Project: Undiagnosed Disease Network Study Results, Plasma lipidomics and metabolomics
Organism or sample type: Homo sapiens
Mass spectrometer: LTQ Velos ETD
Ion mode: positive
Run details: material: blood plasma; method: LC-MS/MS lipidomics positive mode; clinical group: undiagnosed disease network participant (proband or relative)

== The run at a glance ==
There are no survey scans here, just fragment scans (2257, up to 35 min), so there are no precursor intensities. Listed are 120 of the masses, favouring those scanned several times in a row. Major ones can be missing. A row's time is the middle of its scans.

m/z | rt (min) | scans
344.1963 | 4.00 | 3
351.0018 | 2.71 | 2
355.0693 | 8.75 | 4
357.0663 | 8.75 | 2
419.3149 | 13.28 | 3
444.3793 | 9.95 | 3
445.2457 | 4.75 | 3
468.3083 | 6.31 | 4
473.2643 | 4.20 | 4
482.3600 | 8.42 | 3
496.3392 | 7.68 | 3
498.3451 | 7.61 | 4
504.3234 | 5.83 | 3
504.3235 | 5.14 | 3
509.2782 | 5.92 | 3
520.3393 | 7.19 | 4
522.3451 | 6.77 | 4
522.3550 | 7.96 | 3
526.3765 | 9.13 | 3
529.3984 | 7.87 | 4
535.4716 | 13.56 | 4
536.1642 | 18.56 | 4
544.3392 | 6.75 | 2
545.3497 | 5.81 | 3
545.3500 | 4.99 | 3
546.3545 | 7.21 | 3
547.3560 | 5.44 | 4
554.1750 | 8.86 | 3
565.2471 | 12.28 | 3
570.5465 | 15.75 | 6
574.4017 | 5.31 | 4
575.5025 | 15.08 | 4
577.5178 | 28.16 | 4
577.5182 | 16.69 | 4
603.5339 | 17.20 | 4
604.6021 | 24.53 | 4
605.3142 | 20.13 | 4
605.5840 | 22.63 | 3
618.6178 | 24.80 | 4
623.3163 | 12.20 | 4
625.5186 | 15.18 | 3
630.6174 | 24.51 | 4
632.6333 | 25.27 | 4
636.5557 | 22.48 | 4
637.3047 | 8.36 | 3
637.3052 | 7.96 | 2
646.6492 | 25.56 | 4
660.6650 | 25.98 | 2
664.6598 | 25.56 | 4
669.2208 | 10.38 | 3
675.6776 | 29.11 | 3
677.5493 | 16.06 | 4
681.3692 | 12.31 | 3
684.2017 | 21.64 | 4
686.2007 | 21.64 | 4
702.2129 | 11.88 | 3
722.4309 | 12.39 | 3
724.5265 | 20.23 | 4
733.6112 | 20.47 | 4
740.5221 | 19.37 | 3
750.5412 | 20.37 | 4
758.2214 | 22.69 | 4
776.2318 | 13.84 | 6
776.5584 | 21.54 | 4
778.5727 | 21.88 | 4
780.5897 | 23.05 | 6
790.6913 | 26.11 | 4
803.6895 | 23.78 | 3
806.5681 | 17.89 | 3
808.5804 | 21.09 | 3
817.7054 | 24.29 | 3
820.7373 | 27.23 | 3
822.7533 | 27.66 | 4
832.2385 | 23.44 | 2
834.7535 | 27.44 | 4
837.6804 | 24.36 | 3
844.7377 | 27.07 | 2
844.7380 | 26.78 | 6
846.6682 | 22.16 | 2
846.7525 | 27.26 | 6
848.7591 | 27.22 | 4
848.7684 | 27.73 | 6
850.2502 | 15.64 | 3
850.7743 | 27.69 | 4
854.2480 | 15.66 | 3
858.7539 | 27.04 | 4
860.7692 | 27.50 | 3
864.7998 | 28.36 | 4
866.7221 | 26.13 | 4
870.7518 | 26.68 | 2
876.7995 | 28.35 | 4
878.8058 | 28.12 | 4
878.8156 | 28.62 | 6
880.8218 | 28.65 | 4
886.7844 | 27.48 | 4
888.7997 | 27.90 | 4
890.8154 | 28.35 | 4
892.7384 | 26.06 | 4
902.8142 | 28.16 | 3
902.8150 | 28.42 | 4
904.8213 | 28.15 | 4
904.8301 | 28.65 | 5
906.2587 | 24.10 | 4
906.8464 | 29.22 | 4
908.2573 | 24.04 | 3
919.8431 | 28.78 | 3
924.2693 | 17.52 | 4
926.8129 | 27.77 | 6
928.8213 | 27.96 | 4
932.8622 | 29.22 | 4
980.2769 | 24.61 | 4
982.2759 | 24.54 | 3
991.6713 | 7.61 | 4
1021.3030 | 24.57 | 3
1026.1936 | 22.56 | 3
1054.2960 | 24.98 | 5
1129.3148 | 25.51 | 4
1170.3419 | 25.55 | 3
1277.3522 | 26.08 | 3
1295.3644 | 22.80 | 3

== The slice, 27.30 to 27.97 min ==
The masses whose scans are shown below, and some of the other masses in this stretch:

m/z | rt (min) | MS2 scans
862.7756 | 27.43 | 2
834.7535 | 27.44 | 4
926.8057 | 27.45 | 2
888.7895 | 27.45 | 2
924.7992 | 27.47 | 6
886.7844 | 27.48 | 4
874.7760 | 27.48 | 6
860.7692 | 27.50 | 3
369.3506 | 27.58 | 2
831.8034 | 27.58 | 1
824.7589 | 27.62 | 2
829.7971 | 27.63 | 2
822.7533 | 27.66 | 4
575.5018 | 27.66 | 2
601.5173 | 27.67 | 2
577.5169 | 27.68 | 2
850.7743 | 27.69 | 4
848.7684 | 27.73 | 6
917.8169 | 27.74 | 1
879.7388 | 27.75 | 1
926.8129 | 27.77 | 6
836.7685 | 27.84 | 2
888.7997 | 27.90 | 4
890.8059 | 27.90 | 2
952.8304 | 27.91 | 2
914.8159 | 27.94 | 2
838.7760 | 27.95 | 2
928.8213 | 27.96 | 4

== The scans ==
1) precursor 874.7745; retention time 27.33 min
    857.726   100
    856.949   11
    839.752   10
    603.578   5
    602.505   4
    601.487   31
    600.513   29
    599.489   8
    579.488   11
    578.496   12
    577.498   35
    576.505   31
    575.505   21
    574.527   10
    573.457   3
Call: Composition C55H102NO6+; not identified further. What was isolated is the M+2 isotope of that ion.

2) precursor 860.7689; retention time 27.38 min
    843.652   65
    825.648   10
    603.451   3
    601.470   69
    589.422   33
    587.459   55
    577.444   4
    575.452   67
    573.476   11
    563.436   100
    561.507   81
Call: Composition C54H102NO6+; not identified further. This scan alone may not settle the call. Some main peaks are unassigned, so the spectrum may be mixed.

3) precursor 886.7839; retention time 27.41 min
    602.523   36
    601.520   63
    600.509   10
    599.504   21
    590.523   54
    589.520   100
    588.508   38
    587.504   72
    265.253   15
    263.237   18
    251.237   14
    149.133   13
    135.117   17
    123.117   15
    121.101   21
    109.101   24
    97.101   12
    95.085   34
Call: Level 3: TG 53:4 | C56H100O6 | [M+NH4]+.
Peaks:
  m/z 601.520 C39H69O4+
  m/z 599.504 C39H67O4+
  m/z 589.520 C38H69O4+
  m/z 587.504 C38H67O4+
  m/z 265.253 C18H33O+
  m/z 263.237 C18H31O+
  m/z 251.237 C17H31O+
  m/z 149.133 C11H17+
  m/z 135.117 C10H15+
  m/z 123.117 C9H15+
  m/z 121.101 C9H13+
  m/z 109.101 C8H13+
  m/z 97.101 C7H13+
  m/z 95.085 C7H11+

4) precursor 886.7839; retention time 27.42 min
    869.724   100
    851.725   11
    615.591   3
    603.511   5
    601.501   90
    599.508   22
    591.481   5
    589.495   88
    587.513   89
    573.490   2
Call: Ion formula probably C56H104NO6+.

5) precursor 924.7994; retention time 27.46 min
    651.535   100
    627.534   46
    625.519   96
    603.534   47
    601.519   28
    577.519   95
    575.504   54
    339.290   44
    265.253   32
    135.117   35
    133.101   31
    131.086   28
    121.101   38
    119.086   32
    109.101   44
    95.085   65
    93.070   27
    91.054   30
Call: [M+NH4]+ of TG 56:6, C59H102O6 (rule-based lipid annotation).
Peaks:
  m/z 651.535 C43H71O4+
  m/z 627.534 C41H71O4+
  m/z 625.519 C41H69O4+
  m/z 603.534 C39H71O4+
  m/z 601.519 C39H69O4+
  m/z 577.519 C37H69O4+
  m/z 575.504 C37H67O4+
  m/z 339.290 C21H39O3+
  m/z 265.253 C18H33O+
  m/z 135.117 C10H15+
  m/z 133.101 C10H13+
  m/z 131.086 C10H11+
  m/z 121.101 C9H13+
  m/z 119.086 C9H11+
  m/z 109.101 C8H13+
  m/z 95.085 C7H11+
  m/z 93.070 C7H9+
  m/z 91.054 C7H7+

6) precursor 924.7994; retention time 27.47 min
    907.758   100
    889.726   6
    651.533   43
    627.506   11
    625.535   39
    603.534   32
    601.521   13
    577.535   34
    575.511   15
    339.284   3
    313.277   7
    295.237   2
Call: Level 3: TG 56:6 | C59H102O6 | [M+NH4]+. Sum composition; the individual chains are not resolved.
Peaks:
  m/z 603.534 C39H71O4+
  m/z 601.521 C39H69O4+
  m/z 577.535 C41H69O+

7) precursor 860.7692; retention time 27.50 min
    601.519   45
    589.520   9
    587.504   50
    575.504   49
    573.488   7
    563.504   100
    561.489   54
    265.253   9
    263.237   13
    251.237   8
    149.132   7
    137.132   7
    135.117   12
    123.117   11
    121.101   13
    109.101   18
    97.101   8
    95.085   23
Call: triacylglycerol; TG 51:3; C54H98O6; [M+NH4]+. Only the total of carbons and double bonds is known.
Peaks:
  m/z 601.519 C39H69O4+
  m/z 589.520 C38H69O4+
  m/z 587.504 C38H67O4+
  m/z 575.504 C37H67O4+
  m/z 573.488 C37H65O4+
  m/z 563.504 C36H67O4+
  m/z 561.489 C36H65O4+
  m/z 265.253 C18H33O+
  m/z 263.237 C18H31O+
  m/z 251.237 C17H31O+
  m/z 149.132 C11H17+
  m/z 137.132 C10H17+
  m/z 135.117 C10H15+
  m/z 123.117 C9H15+
  m/z 121.101 C9H13+
  m/z 109.101 C8H13+
  m/z 97.101 C7H13+
  m/z 95.085 C7H11+

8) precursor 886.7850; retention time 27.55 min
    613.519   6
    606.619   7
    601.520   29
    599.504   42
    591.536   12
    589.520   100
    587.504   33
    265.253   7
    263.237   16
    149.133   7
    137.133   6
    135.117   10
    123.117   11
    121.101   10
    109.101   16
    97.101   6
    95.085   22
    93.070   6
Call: [M+NH4]+ of TG 53:4, C56H100O6 (rule-based lipid annotation).
Peaks:
  m/z 613.519 C40H69O4+
  m/z 606.619 C40H80NO2+
  m/z 601.520 C39H69O4+
  m/z 599.504 C39H67O4+
  m/z 591.536 C38H71O4+
  m/z 589.520 C38H69O4+
  m/z 587.504 C38H67O4+
  m/z 265.253 C18H33O+
  m/z 263.237 C18H31O+
  m/z 149.133 C11H17+
  m/z 137.133 C10H17+
  m/z 135.117 C10H15+
  m/z 123.117 C9H15+
  m/z 121.101 C9H13+
  m/z 109.101 C8H13+
  m/z 97.101 C7H13+
  m/z 95.085 C7H11+
  m/z 93.070 C7H9+

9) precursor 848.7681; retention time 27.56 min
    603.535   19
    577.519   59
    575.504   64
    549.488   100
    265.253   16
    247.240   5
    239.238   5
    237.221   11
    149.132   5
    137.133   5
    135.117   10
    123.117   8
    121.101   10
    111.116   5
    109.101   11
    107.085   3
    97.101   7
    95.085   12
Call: Level 3: TG 50:2 | C53H98O6 | [M+NH4]+.
Peaks:
  m/z 603.535 C39H71O4+
  m/z 577.519 C37H69O4+
  m/z 575.504 C37H67O4+
  m/z 549.488 C35H65O4+
  m/z 265.253 C18H33O+
  m/z 239.238 C16H31O+
  m/z 237.221 C16H29O+
  m/z 149.132 C11H17+
  m/z 137.133 C10H17+
  m/z 135.117 C10H15+
  m/z 123.117 C9H15+
  m/z 121.101 C9H13+
  m/z 111.116 C8H15+
  m/z 109.101 C8H13+
  m/z 97.101 C7H13+
  m/z 95.085 C7H11+

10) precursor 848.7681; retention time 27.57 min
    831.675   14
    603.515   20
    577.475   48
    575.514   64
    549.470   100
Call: Ion formula probably C53H102NO6+. Some main peaks are unassigned, so the spectrum may be mixed.

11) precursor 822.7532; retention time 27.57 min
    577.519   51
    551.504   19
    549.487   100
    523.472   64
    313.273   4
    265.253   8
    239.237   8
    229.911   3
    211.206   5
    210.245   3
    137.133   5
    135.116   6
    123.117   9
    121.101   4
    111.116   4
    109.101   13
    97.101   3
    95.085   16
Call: Level 3: TG 48:1 | C51H96O6 | [M+NH4]+.
Peaks:
  m/z 577.519 C37H69O4+
  m/z 551.504 C35H67O4+
  m/z 549.487 C35H65O4+
  m/z 523.472 C33H63O4+
  m/z 265.253 C18H33O+
  m/z 239.237 C16H31O+
  m/z 211.206 C14H27O+
  m/z 137.133 C10H17+
  m/z 135.116 C10H15+
  m/z 123.117 C9H15+
  m/z 109.101 C8H13+
  m/z 95.085 C7H11+

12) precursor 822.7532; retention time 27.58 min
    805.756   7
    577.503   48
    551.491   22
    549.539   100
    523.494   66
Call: Ion formula probably C51H100NO6+.

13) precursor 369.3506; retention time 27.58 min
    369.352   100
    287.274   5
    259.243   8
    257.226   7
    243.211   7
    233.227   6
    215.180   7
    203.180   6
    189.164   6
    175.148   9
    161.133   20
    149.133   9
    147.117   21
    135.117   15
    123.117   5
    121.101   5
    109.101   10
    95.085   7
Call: Composition C27H45+; not identified further. Confidence 1.00. Class: Steroids and steroid derivatives.
Peaks:
  m/z 369.352 C27H45+ (precursor)
  m/z 287.274 C21H35+
  m/z 259.243 C19H31+
  m/z 257.226 C19H29+
  m/z 243.211 C18H27+
  m/z 233.227 C17H29+
  m/z 215.180 C16H23+
  m/z 203.180 C15H23+
  m/z 189.164 C14H21+
  m/z 175.148 C13H19+
  m/z 161.133 C12H17+
  m/z 149.133 C11H17+
  m/z 147.117 C11H15+
  m/z 135.117 C10H15+
  m/z 123.117 C9H15+
  m/z 121.101 C9H13+
  m/z 109.101 C8H13+
  m/z 95.085 C7H11+

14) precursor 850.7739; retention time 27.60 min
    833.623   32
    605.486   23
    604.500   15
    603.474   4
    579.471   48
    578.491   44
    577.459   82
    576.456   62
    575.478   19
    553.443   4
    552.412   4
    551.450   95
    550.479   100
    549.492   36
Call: Ion formula probably C53H102NO6+. What was isolated is the M+2 isotope of that ion.

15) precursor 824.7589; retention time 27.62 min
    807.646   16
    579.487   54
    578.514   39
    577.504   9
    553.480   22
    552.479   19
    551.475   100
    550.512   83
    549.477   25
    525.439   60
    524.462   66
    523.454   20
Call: Ion formula probably C51H100NO6+. What was isolated is the M+2 isotope of that ion.

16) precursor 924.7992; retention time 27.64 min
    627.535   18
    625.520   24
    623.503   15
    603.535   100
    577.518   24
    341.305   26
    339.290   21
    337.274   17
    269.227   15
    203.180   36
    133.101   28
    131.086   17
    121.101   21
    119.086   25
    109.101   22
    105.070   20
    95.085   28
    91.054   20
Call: triacylglycerol; TG 56:6; C59H102O6; [M+NH4]+.
Peaks:
  m/z 627.535 C41H71O4+
  m/z 625.520 C41H69O4+
  m/z 623.503 C41H67O4+
  m/z 603.535 C39H71O4+
  m/z 577.518 C37H69O4+
  m/z 341.305 C21H41O3+
  m/z 339.290 C21H39O3+
  m/z 337.274 C21H37O3+
  m/z 269.227 C20H29+
  m/z 203.180 C15H23+
  m/z 133.101 C10H13+
  m/z 131.086 C10H11+
  m/z 121.101 C9H13+
  m/z 119.086 C9H11+
  m/z 109.101 C8H13+
  m/z 105.070 C8H9+
  m/z 95.085 C7H11+
  m/z 91.054 C7H7+

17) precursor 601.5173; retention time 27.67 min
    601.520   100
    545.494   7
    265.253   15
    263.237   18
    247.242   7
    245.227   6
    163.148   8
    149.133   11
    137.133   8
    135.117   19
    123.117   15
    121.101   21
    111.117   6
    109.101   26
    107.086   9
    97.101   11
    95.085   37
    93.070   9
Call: Ion C39H69O4+, likely [M+H-H2O]+ of C39H70O5; structure open. Confidence 0.85.
Peaks:
  m/z 601.520 C39H69O4+ (precursor)
  m/z 545.494 C36H65O3+
  m/z 265.253 C18H33O+
  m/z 263.237 C18H31O+
  m/z 247.242 C18H31+
  m/z 245.227 C18H29+
  m/z 163.148 C12H19+
  m/z 149.133 C11H17+
  m/z 137.133 C10H17+
  m/z 135.117 C10H15+
  m/z 123.117 C9H15+
  m/z 121.101 C9H13+
  m/z 111.117 C8H15+
  m/z 109.101 C8H13+
  m/z 107.086 C8H11+
  m/z 97.101 C7H13+
  m/z 95.085 C7H11+
  m/z 93.070 C7H9+

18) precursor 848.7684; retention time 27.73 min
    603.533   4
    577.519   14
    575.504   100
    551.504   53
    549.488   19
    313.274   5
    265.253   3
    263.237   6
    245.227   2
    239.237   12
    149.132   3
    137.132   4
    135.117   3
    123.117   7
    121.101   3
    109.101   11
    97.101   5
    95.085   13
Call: [M+NH4]+ of TG 50:2, C53H98O6 (rule-based lipid annotation). Only the total of carbons and double bonds is known.
Peaks:
  m/z 603.533 C39H71O4+
  m/z 577.519 C37H69O4+
  m/z 575.504 C37H67O4+
  m/z 551.504 C35H67O4+
  m/z 549.488 C35H65O4+
  m/z 313.274 C19H37O3+
  m/z 263.237 C18H31O+
  m/z 239.237 C16H31O+
  m/z 123.117 C9H15+
  m/z 109.101 C8H13+
  m/z 97.101 C7H13+
  m/z 95.085 C7H11+

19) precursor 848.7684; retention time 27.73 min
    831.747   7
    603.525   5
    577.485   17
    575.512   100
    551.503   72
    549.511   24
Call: Composition C53H102NO6+; not identified further. Confidence 1.00. Class: Glycerolipids.
Peaks:
  m/z 831.747 C53H99O6+
  m/z 577.485 C36H65O5+
  m/z 551.503 C35H67O4+

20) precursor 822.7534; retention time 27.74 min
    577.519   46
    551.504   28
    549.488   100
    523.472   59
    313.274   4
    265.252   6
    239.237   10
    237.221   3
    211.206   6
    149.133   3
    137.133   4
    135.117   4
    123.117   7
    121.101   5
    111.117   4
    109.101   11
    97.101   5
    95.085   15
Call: triacylglycerol; TG 48:1; C51H96O6; [M+NH4]+.
Peaks:
  m/z 577.519 C37H69O4+
  m/z 551.504 C35H67O4+
  m/z 549.488 C35H65O4+
  m/z 523.472 C33H63O4+
  m/z 313.274 C19H37O3+
  m/z 265.252 C18H33O+
  m/z 239.237 C16H31O+
  m/z 211.206 C14H27O+
  m/z 137.133 C10H17+
  m/z 135.117 C10H15+
  m/z 123.117 C9H15+
  m/z 121.101 C9H13+
  m/z 111.117 C8H15+
  m/z 109.101 C8H13+
  m/z 97.101 C7H13+
  m/z 95.085 C7H11+

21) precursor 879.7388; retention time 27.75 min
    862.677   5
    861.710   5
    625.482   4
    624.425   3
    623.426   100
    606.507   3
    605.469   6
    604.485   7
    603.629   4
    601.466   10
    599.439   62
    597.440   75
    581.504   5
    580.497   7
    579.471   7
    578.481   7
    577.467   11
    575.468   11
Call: Composition C55H100NaO6+; not identified further. This scan alone may not settle the call. Some main peaks are unassigned, so the spectrum may be mixed.

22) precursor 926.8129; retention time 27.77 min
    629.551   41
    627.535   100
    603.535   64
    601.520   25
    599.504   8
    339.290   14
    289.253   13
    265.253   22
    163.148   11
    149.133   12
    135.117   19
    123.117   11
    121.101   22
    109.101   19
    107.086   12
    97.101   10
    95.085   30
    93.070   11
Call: Lipid: TG 56:5 (C59H104O6, [M+NH4]+).
Peaks:
  m/z 629.551 C41H73O4+
  m/z 627.535 C41H71O4+
  m/z 603.535 C39H71O4+
  m/z 601.520 C39H69O4+
  m/z 599.504 C39H67O4+
  m/z 339.290 C21H39O3+
  m/z 289.253 C20H33O+
  m/z 265.253 C18H33O+
  m/z 163.148 C12H19+
  m/z 149.133 C11H17+
  m/z 135.117 C10H15+
  m/z 123.117 C9H15+
  m/z 121.101 C9H13+
  m/z 109.101 C8H13+
  m/z 107.086 C8H11+
  m/z 97.101 C7H13+
  m/z 95.085 C7H11+
  m/z 93.070 C7H9+

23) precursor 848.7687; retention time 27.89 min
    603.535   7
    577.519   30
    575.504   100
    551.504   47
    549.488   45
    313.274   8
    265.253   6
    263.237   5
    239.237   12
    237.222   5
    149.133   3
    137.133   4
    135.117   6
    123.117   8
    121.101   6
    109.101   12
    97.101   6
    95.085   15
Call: Lipid: TG 50:2 (C53H98O6, [M+NH4]+). Sum composition; the individual chains are not resolved.
Peaks:
  m/z 603.535 C39H71O4+
  m/z 577.519 C37H69O4+
  m/z 575.504 C37H67O4+
  m/z 551.504 C35H67O4+
  m/z 549.488 C35H65O4+
  m/z 313.274 C19H37O3+
  m/z 265.253 C18H33O+
  m/z 263.237 C18H31O+
  m/z 239.237 C16H31O+
  m/z 237.222 C16H29O+
  m/z 137.133 C10H17+
  m/z 135.117 C10H15+
  m/z 123.117 C9H15+
  m/z 121.101 C9H13+
  m/z 109.101 C8H13+
  m/z 97.101 C7H13+
  m/z 95.085 C7H11+

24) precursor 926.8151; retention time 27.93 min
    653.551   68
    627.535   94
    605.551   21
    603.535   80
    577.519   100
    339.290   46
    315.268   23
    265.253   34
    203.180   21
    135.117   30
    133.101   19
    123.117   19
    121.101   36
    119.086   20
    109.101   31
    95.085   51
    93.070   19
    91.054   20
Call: triacylglycerol; TG 56:5; C59H104O6; [M+NH4]+. Sum composition; the individual chains are not resolved.
Peaks:
  m/z 653.551 C43H73O4+
  m/z 627.535 C41H71O4+
  m/z 605.551 C39H73O4+
  m/z 603.535 C39H71O4+
  m/z 577.519 C37H69O4+
  m/z 339.290 C21H39O3+
  m/z 315.268 C22H35O+
  m/z 265.253 C18H33O+
  m/z 203.180 C15H23+
  m/z 135.117 C10H15+
  m/z 133.101 C10H13+
  m/z 123.117 C9H15+
  m/z 121.101 C9H13+
  m/z 119.086 C9H11+
  m/z 109.101 C8H13+
  m/z 95.085 C7H11+
  m/z 93.070 C7H9+
  m/z 91.054 C7H7+

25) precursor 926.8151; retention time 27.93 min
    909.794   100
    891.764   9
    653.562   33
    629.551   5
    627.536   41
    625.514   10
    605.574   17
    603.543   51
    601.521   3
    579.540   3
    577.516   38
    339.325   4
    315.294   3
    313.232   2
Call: Composition C59H108NO6+; not identified further. Confidence 0.94.
Peaks:
  m/z 909.794 C59H105O6+
  m/z 629.551 C41H73O4+
  m/z 627.536 C41H71O4+

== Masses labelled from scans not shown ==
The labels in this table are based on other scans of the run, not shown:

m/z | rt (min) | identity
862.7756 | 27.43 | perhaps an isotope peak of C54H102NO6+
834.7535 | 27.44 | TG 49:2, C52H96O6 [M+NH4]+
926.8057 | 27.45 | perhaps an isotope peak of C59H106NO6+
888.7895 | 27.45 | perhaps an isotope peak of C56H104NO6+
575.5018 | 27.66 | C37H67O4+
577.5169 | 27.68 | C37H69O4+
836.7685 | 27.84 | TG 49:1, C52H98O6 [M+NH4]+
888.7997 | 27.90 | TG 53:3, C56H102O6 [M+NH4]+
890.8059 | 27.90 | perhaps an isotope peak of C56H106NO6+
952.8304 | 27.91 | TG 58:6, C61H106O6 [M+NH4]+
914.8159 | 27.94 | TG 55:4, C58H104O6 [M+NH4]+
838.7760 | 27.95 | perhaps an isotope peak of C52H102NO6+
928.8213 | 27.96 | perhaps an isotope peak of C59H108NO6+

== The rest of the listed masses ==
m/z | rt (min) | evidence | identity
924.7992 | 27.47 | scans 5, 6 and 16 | TG 56:6, C59H102O6 [M+NH4]+
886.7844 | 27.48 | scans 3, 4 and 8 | TG 53:4, C56H100O6 [M+NH4]+
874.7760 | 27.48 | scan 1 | perhaps an isotope peak of C55H102NO6+
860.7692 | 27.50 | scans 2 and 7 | TG 51:3, C54H98O6 [M+NH4]+
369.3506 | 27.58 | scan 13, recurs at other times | C27H45+ (perhaps background, or a peak's tail)
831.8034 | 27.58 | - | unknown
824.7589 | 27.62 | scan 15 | perhaps an isotope peak of C51H100NO6+
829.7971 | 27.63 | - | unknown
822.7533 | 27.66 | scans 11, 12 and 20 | TG 48:1, C51H96O6 [M+NH4]+
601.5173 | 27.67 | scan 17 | probably C39H70O5 [M+H-H2O]+
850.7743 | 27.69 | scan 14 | perhaps an isotope peak of C53H102NO6+
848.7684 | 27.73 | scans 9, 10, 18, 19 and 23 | TG 50:2, C53H98O6 [M+NH4]+
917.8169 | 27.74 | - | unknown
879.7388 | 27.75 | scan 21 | probably C55H100NaO6+ (the spectrum may be mixed)
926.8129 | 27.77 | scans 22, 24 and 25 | TG 56:5, C59H104O6 [M+NH4]+